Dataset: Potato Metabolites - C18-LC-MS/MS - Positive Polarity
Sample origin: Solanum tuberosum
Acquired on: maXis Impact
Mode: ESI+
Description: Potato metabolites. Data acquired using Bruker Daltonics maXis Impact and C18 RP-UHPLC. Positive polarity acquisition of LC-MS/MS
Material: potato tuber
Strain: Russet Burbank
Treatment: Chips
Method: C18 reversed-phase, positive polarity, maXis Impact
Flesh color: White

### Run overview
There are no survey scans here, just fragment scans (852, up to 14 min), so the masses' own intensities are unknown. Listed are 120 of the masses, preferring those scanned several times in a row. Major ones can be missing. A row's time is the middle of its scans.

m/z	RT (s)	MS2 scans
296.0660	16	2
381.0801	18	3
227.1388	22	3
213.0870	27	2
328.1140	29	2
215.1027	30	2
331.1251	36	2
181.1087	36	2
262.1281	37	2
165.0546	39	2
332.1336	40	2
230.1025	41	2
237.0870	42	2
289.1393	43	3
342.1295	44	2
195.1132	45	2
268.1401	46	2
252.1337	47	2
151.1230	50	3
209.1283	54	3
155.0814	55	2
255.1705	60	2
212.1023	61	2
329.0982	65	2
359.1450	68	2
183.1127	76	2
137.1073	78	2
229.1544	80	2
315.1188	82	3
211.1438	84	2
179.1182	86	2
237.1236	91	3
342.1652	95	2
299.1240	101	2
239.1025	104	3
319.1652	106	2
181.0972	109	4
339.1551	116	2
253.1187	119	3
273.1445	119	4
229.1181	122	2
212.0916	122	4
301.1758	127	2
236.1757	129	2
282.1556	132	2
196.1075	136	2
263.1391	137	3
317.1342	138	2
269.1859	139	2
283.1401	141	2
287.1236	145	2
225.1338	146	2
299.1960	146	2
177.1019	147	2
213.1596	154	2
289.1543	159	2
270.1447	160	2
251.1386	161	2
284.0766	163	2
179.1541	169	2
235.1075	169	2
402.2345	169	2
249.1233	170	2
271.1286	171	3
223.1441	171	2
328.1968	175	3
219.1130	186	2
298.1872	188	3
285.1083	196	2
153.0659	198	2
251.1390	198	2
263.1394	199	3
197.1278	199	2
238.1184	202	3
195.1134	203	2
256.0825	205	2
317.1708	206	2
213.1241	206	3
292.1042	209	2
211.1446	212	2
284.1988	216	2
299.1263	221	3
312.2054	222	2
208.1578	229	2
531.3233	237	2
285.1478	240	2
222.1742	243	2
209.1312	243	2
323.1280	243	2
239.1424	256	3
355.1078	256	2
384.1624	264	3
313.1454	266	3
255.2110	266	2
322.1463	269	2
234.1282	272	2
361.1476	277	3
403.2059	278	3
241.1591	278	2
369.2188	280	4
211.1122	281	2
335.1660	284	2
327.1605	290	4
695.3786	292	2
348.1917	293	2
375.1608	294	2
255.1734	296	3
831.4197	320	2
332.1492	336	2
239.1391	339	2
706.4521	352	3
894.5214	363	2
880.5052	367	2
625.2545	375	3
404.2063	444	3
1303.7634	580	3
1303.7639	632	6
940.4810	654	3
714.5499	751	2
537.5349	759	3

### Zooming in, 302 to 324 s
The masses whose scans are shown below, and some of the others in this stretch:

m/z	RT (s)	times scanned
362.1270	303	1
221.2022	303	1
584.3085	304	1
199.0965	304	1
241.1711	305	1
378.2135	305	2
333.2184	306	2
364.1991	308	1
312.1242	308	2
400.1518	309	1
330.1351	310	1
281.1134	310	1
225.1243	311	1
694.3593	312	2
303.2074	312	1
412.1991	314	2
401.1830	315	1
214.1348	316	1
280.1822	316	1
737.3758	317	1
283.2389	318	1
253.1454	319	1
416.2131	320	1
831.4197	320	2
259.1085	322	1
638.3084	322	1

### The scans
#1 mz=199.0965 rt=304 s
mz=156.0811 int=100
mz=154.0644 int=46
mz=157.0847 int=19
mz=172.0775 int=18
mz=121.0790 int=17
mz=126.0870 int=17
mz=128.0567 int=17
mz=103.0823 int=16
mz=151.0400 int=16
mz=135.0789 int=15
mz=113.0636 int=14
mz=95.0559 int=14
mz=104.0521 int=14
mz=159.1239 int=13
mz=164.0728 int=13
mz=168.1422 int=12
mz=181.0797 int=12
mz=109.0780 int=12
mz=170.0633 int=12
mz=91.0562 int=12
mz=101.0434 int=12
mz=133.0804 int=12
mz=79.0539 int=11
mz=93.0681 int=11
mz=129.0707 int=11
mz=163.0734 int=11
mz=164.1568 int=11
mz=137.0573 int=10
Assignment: Fragments with one fitting formula: 156.0811 C11H10N+, 79.0539 C6H7+. No formula scored well. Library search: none.

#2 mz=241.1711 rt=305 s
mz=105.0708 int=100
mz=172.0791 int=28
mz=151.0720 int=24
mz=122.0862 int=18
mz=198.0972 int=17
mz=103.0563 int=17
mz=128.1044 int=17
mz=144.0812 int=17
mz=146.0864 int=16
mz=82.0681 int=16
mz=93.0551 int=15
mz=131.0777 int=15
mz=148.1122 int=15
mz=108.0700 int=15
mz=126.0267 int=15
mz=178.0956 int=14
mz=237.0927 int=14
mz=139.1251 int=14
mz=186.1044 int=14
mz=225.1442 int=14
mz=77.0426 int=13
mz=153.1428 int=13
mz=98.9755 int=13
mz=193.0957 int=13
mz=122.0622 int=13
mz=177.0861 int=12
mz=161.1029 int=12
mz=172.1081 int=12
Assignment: Fragments with one fitting formula: 148.1122 C10H14N+, 144.0812 C10H10N+, 105.0708 C8H9+. No formula scored well. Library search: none.

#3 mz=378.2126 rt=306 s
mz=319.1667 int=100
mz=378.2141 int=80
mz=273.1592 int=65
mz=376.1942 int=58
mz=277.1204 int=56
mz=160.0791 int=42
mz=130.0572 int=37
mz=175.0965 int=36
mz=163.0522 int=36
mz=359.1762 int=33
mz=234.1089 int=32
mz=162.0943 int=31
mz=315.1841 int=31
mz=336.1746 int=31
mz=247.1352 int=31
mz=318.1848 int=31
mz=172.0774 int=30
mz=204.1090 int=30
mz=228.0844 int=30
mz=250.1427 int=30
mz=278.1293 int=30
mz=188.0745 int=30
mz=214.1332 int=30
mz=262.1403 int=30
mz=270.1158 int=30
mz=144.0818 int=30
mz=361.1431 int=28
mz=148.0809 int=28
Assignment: Fragments with one fitting formula: 144.0818 C10H10N+. No formula scored well. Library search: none.

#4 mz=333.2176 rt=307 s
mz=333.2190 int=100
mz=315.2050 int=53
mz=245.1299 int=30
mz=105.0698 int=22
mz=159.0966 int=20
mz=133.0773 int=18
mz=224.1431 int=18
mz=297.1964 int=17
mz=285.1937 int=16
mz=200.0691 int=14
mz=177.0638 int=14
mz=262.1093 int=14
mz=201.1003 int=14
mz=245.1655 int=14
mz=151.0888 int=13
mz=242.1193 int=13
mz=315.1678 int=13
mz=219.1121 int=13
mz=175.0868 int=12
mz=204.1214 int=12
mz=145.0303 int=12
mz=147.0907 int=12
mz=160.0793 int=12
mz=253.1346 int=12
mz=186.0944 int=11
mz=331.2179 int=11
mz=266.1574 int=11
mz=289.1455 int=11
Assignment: Tentative composition C19H29N2O3+. (p = 0.59).
Peak formulas, by exact mass:
- 105.0698 C8H9+
- 175.0868 C10H11N2O+
- 219.1121 C12H15N2O2+
- 224.1431 C16H18N+
- 245.1299 C14H17N2O2+ (C5H12O lost)
- 245.1655 C15H21N2O+ (C4H8O2 lost)
- 253.1346 C16H17N2O+
- 285.1937 C18H25N2O+ (CH4O2 lost)
- 297.1964 C19H25N2O+ (2 H2O lost)
- 315.2050 C19H27N2O2+ (H2O lost)
- 333.2190 C19H29N2O3+ precursor

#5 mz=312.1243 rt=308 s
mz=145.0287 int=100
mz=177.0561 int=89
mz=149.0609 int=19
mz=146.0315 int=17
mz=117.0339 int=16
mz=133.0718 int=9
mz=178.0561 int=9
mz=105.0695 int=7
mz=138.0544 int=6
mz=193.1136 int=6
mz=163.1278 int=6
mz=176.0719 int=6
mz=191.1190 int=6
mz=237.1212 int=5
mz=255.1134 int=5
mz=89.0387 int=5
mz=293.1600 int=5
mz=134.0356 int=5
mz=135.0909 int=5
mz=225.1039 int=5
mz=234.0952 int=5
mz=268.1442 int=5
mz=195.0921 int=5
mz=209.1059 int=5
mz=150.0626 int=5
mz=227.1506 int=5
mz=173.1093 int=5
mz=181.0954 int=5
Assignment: Composition C18H18NO4+; not identified further. (p = 0.97). Class: Cinnamic acids and derivatives.
Peak formulas, by exact mass:
- 89.0387 C7H5+
- 105.0695 C8H9+
- 117.0339 C8H5O+
- 138.0544 C7H8NO2+
- 145.0287 C9H5O2+
- 149.0609 C9H9O2+
- 177.0561 C13H7N+•

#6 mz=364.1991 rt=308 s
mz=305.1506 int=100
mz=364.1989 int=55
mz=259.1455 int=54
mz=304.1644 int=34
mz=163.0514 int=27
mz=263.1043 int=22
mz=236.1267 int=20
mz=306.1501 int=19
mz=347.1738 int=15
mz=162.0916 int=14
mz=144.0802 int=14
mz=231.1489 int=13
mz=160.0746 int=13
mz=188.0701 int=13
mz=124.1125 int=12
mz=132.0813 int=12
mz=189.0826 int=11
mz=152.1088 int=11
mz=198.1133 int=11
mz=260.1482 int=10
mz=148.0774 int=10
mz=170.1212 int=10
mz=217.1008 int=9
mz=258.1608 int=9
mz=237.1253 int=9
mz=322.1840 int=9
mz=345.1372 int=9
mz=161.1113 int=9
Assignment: C17H26N5O4+; most likely C17H25N5O4 as [M+H]+. No structure assigned. (p = 0.83).
Peak formulas, by exact mass:
- 124.1125 C8H14N+
- 132.0813 C9H10N+
- 144.0802 C10H10N+
- 162.0916 C10H12NO+
- 163.0514 C8H7N2O2+
- 188.0701 C11H10NO2+
- 198.1133 C10H16NO3+
- 231.1489 C14H19N2O+
- 258.1608 C15H20N3O+
- 259.1455 C15H19N2O2+
- 263.1043 C13H15N2O4+
- 304.1644 C16H22N3O3+ (CH4N2O lost)
- 305.1506 C16H21N2O4+ (CH5N3 lost)
- 347.1738 C17H23N4O4+ (NH3 lost)
- 364.1989 C17H26N5O4+ precursor

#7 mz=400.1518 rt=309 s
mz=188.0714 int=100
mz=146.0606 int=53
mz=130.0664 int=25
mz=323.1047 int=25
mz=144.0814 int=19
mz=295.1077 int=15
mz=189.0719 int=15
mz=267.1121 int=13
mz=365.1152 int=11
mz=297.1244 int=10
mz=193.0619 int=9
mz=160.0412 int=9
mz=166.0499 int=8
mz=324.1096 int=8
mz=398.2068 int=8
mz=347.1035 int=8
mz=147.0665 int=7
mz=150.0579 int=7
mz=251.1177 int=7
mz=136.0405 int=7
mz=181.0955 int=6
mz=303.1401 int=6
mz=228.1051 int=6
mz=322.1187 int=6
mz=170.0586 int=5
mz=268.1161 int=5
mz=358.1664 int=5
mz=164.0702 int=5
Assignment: C20H22N3O6+; most likely C20H21N3O6 as [M+H]+. No structure assigned. (p = 0.90).
Peak formulas, by exact mass:
- 144.0814 C10H10N+
- 146.0606 C9H8NO+
- 164.0702 C9H10NO2+
- 166.0499 C8H8NO3+
- 170.0586 C11H8NO+
- 188.0714 C11H10NO2+
- 193.0619 C9H9N2O3+
- 251.1177 C16H15N2O+
- 267.1121 C16H15N2O2+
- 295.1077 C17H15N2O3+
- 297.1244 C17H17N2O3+
- 322.1187 C18H16N3O3+ (C2H6O3 lost)
- 323.1047 C18H15N2O4+ (C2H7NO2 lost)
- 347.1035 C20H15N2O4+ (2 H2O + NH3 lost)
- 365.1152 C20H17N2O5+ (H2O + NH3 lost)

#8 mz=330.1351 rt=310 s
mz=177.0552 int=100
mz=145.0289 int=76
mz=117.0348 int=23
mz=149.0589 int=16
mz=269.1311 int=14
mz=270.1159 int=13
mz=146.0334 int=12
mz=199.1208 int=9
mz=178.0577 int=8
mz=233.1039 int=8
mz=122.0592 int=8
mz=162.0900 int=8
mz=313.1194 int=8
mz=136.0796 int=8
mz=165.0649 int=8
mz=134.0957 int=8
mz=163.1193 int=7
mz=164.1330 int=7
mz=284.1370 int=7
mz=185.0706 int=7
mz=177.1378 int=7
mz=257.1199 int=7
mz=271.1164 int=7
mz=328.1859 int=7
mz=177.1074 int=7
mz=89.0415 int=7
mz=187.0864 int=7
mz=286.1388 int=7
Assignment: Composition C18H20NO5+; not identified further. (p = 0.98).
Peak formulas, by exact mass:
- 122.0592 C7H8NO+
- 134.0957 C9H12N+
- 145.0289 C9H5O2+
- 149.0589 C9H9O2+
- 162.0900 C10H12NO+
- 177.0552 C10H9O3+

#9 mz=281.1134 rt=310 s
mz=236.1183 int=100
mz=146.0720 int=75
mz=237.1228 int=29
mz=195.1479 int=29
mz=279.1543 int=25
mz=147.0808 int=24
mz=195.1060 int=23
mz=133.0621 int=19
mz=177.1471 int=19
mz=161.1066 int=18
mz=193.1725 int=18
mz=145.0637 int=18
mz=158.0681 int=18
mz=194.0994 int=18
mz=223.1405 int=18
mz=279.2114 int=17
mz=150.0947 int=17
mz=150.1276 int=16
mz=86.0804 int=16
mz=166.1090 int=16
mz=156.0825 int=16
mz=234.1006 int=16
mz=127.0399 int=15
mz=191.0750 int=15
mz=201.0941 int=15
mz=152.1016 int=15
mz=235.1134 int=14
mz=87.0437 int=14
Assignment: Fragments with one fitting formula: 150.1276 C10H16N+, 87.0437 C4H7O2+. No formula scored well. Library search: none.

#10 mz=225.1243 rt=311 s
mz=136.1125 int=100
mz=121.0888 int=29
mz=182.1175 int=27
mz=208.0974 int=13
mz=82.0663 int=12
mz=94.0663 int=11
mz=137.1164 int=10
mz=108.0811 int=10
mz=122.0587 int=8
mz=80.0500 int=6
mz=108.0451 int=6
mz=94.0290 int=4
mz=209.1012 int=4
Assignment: C11H17N2O3+; most likely C11H16N2O3 as [M+H]+. No structure assigned. A better scan would help confirm this. (p = 0.85).
Peak formulas, by exact mass:
- 80.0500 C5H6N+
- 82.0663 C5H8N+
- 94.0290 C5H4NO+
- 94.0663 C6H8N+
- 108.0451 C6H6NO+
- 108.0811 C7H10N+
- 121.0888 C8H11N+•
- 136.1125 C9H14N+ (C2H3NO3 lost)
- 182.1175 C10H16NO2+ (HNCO lost)
- 208.0974 C11H14NO3+ (NH3 lost)

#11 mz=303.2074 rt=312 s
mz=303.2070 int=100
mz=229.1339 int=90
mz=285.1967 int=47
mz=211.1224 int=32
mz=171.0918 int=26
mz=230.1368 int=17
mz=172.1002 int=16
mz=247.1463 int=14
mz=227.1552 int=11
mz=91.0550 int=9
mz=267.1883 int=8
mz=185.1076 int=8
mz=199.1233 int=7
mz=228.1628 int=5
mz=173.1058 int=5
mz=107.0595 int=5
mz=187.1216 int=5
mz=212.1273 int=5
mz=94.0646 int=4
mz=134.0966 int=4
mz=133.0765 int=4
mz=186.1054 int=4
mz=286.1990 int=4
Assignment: C18H27N2O2+; most likely C18H26N2O2 as [M+H]+. No structure assigned. (p = 0.95).
Peak formulas, by exact mass:
- 91.0550 C7H7+
- 94.0646 C6H8N+
- 107.0595 C6H7N2+
- 133.0765 C8H9N2+
- 134.0966 C9H12N+
- 171.0918 C11H11N2+
- 172.1002 C11H12N2+•
- 185.1076 C12H13N2+
- 187.1216 C12H15N2+
- 199.1233 C13H15N2+
- 227.1552 C15H19N2+ (C3H8O2 lost)
- 229.1339 C14H17N2O+ (C4H10O lost)
- 285.1967 C18H25N2O+ (H2O lost)
- 303.2070 C18H27N2O2+ precursor

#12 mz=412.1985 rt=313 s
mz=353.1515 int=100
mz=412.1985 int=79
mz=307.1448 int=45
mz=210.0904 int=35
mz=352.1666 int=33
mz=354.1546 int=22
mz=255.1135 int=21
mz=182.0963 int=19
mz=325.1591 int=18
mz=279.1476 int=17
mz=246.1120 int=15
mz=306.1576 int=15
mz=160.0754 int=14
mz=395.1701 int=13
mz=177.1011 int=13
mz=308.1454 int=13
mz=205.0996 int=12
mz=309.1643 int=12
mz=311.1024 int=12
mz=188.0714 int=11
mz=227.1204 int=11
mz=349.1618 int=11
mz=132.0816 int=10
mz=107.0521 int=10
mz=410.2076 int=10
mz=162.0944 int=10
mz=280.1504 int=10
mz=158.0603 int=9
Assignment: C21H26N5O4+; most likely C21H25N5O4 as [M+H]+. No structure assigned. (p = 0.79).
Peak formulas, by exact mass:
- 132.0816 C9H10N+
- 158.0603 C10H8NO+
- 160.0754 C10H10NO+
- 182.0963 C13H12N+
- 188.0714 C11H10NO2+
- 205.0996 C16H13+
- 210.0904 C14H12NO+
- 246.1120 C14H16NO3+
- 255.1135 C15H15N2O2+
- 307.1448 C19H19N2O2+
- 311.1024 C17H15N2O4+
- 352.1666 C20H22N3O3+ (CH4N2O lost)
- 353.1515 C20H21N2O4+ (CH5N3 lost)
- 395.1701 C21H23N4O4+ (NH3 lost)
- 412.1985 C21H26N5O4+ precursor

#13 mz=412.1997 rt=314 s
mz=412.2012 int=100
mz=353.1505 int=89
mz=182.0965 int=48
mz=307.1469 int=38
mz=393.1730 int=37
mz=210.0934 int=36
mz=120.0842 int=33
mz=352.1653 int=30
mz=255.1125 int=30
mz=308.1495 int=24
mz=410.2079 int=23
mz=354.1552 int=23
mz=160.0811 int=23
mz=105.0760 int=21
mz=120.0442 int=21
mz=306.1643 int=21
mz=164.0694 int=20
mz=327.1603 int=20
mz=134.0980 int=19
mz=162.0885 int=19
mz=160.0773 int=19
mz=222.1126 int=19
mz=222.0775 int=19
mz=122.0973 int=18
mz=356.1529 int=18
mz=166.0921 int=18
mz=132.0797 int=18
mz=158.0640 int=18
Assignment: C21H26N5O4+; most likely C21H25N5O4 as [M+H]+. No structure assigned. A better scan would help confirm this. (p = 0.75).
Peak formulas, by exact mass:
- 120.0442 C7H6NO+
- 122.0973 C8H12N+
- 132.0797 C9H10N+
- 182.0965 C13H12N+
- 222.1126 C12H16NO3+
- 255.1125 C15H15N2O2+
- 308.1495 C17H18N5O+
- 352.1653 C20H22N3O3+ (CH4N2O lost)
- 353.1505 C20H21N2O4+ (CH5N3 lost)
- 412.2012 C21H26N5O4+ precursor

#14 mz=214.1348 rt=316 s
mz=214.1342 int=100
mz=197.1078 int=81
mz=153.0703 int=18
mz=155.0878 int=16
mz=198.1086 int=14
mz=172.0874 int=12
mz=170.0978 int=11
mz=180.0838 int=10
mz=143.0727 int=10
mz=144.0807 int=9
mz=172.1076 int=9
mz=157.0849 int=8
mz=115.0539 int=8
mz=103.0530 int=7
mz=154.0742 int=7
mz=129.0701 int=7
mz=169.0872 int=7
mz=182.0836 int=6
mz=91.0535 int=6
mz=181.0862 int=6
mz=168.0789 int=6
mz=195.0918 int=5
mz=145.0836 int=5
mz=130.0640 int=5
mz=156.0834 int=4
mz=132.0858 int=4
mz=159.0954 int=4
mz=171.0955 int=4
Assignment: C13H16N3+; most likely C13H15N3 as [M+H]+. No structure assigned. (p = 0.96).
Peak formulas, by exact mass:
- 91.0535 C7H7+
- 103.0530 C8H7+
- 115.0539 C9H7+ (C4H9N3 lost)
- 129.0701 C10H9+ (C3H7N3 lost)
- 130.0640 C9H8N+ (C4H8N2 lost)
- 143.0727 C10H9N+•
- 144.0807 C10H10N+ (C3H6N2 lost)
- 153.0703 C12H9+ (CH7N3 lost)
- 172.0874 C10H10N3+ (C3H6 lost)
- 197.1078 C13H13N2+ (NH3 lost)
- 214.1342 C13H16N3+ precursor

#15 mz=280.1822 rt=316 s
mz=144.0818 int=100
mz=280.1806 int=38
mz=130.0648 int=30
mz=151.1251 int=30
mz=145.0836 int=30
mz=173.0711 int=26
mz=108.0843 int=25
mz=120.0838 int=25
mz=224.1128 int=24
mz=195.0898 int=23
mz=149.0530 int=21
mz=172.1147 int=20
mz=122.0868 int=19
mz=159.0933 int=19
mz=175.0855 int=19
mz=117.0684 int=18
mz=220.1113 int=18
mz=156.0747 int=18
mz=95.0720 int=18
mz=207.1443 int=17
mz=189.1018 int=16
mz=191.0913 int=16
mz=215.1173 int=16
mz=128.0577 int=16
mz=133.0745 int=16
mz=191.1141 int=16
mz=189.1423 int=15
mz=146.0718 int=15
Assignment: Tentative composition C18H22N3+. A better scan would help confirm this. Some main peaks are unassigned, so the spectrum may be mixed.

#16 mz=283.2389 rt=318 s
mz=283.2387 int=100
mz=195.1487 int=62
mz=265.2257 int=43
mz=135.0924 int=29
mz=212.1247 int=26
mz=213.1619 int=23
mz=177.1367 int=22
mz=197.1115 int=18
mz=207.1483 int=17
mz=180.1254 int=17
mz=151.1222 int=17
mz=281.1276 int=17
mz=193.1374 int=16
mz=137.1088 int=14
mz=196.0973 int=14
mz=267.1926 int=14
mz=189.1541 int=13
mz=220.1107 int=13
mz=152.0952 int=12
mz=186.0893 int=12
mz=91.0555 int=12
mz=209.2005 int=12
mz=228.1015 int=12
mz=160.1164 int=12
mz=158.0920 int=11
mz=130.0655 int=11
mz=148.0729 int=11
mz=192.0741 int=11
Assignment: Tentative formulas, best first: C16H31N2O2+ 0.71. The first would be C16H30N2O2 as [M+H]+. Under C16H31N2O2+: peaks explained: 265.2257 C16H29N2O+, 209.2005 C13H25N2+, 195.1487 C11H19N2O+, 151.1222 C9H15N2+, 130.0655 C9H8N+. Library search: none.

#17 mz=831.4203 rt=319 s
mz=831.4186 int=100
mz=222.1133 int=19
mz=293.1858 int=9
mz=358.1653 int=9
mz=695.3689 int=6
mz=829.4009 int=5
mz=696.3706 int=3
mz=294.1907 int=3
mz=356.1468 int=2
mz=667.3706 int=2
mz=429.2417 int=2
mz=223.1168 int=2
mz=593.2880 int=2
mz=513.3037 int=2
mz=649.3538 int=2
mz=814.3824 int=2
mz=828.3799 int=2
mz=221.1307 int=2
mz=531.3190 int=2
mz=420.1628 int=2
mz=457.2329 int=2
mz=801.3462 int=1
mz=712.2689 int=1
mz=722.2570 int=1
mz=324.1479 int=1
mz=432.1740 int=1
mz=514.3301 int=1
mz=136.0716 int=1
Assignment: Tentative composition C45H59N4O11+. (p = 0.61).
Peak formulas, by exact mass:
- 136.0716 C3H10N3O3+
- 221.1307 C17H17+
- 222.1133 C12H16NO3+
- 293.1858 C16H25N2O3+
- 324.1479 C22H18N3+
- 358.1653 C20H24NO5+
- 457.2329 C25H33N2O6+
- 831.4186 C45H59N4O11+ precursor

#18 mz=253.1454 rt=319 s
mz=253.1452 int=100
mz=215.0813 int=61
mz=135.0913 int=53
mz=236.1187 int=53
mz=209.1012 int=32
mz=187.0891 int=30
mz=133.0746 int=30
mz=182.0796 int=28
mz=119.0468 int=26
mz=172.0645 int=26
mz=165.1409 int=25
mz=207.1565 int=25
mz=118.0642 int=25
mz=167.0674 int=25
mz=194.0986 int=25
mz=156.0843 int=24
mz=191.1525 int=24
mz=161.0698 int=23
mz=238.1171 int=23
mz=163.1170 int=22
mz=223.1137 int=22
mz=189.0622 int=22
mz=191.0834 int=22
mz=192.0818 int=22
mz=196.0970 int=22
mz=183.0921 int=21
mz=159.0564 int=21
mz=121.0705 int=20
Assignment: Tentative composition C14H21O4+. The call may need more than this one scan. Some main peaks are unassigned, so the spectrum may be mixed.

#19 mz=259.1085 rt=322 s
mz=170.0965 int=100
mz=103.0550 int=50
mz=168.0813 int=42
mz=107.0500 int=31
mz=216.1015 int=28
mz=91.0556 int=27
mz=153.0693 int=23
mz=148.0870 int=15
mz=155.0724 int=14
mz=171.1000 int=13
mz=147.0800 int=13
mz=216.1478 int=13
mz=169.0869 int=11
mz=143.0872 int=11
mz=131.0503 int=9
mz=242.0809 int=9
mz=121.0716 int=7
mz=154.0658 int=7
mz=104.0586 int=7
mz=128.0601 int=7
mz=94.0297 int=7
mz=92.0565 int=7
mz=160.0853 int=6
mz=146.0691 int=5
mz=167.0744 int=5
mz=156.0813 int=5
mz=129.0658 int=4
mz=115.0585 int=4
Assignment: C14H15N2O3+; most likely C14H14N2O3 as [M+H]+. No structure assigned. (p = 0.96).
Peak formulas, by exact mass:
- 94.0297 C5H4NO+
- 103.0550 C8H7+
- 107.0500 C7H7O+
- 129.0658 C5H9N2O2+
- 148.0870 C10H12O+•
- 153.0693 C12H9+
- 154.0658 C11H8N+
- 155.0724 C11H9N+•
- 156.0813 C11H10N+
- 168.0813 C12H10N+ (C2H5NO3 lost)
- 170.0965 C12H12N+ (C2H3NO3 lost)
- 216.1015 C13H14NO2+ (HNCO lost)
- 242.0809 C14H12NO3+ (NH3 lost)
Structure candidates for C14H14N2O3 [M+H]+, most likely first:
- 9% NC(=O)c1cccn1C(Cc1ccccc1)C(=O)O (in silico)
- 8% NC(=O)c1ccn(C(Cc2ccccc2)C(=O)O)c1 (in silico)
- 83% something else

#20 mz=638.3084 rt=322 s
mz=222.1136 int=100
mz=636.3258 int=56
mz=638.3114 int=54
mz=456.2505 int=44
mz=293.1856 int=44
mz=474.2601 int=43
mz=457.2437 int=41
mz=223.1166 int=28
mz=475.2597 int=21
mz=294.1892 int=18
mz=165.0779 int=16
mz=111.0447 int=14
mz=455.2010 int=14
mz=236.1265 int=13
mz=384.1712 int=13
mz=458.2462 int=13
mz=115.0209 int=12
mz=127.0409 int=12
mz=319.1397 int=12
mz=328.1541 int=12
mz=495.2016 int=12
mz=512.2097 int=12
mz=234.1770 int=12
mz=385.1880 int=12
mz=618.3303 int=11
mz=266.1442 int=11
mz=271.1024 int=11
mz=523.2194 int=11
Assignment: Tentative composition C34H44N3O9+. (p = 0.59).
Peak formulas, by exact mass:
- 111.0447 C6H7O2+
- 127.0409 C9H5N+•
- 165.0779 C9H11NO2+•
- 222.1136 C12H16NO3+
- 236.1265 C13H18NO3+
- 271.1024 C9H19O9+
- 293.1856 C16H25N2O3+
- 319.1397 C14H23O8+
- 328.1541 C19H22NO4+
- 384.1712 C24H22N3O2+
- 455.2010 C21H31N2O9+
- 457.2437 C23H37O9+
- 475.2597 C29H35N2O4+
- 495.2016 C28H31O8+
- 512.2097 C31H30NO6+
- 638.3114 C34H44N3O9+ precursor
Structure candidates for C34H43N3O9 [M+H]+, most likely first:
- 37% O=C(CCc1ccc(O)c(O)c1)NCCCCN(CCCNC(=O)CCc1ccc(O)c(O)c1)C(=O)CCc1ccc(O)c(O)c1
- 3% O=C(CCc1ccc(O)c(O)c1)NCCCN(CCCCNC(=O)CCc1cc(O)ccc1O)C(=O)CCc1ccc(O)c(O)c1 (in silico)
- 60% something else

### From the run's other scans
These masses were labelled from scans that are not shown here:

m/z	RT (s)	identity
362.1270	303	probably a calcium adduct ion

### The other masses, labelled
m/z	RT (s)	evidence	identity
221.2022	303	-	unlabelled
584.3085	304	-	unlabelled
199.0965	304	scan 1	unlabelled
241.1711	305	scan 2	unlabelled
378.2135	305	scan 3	unlabelled
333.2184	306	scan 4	tentatively C19H29N2O3+
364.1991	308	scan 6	probably C17H25N5O4 [M+H]+
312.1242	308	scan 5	C18H18NO4+
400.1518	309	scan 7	probably C20H21N3O6 [M+H]+
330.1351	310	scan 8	C18H20NO5+
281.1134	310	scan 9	unlabelled
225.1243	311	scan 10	probably C11H16N2O3 [M+H]+
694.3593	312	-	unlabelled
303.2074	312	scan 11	probably C18H26N2O2 [M+H]+
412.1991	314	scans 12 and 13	probably C21H25N5O4 [M+H]+
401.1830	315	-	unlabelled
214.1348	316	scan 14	probably C13H15N3 [M+H]+
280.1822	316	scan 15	tentatively C18H22N3+ (the spectrum may be mixed)
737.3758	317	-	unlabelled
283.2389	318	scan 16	unlabelled
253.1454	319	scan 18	tentatively C14H21O4+ (the spectrum may be mixed)
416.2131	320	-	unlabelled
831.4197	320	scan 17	tentatively C45H59N4O11+
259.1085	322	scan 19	probably C14H14N2O3 [M+H]+
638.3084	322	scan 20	tentatively C34H44N3O9+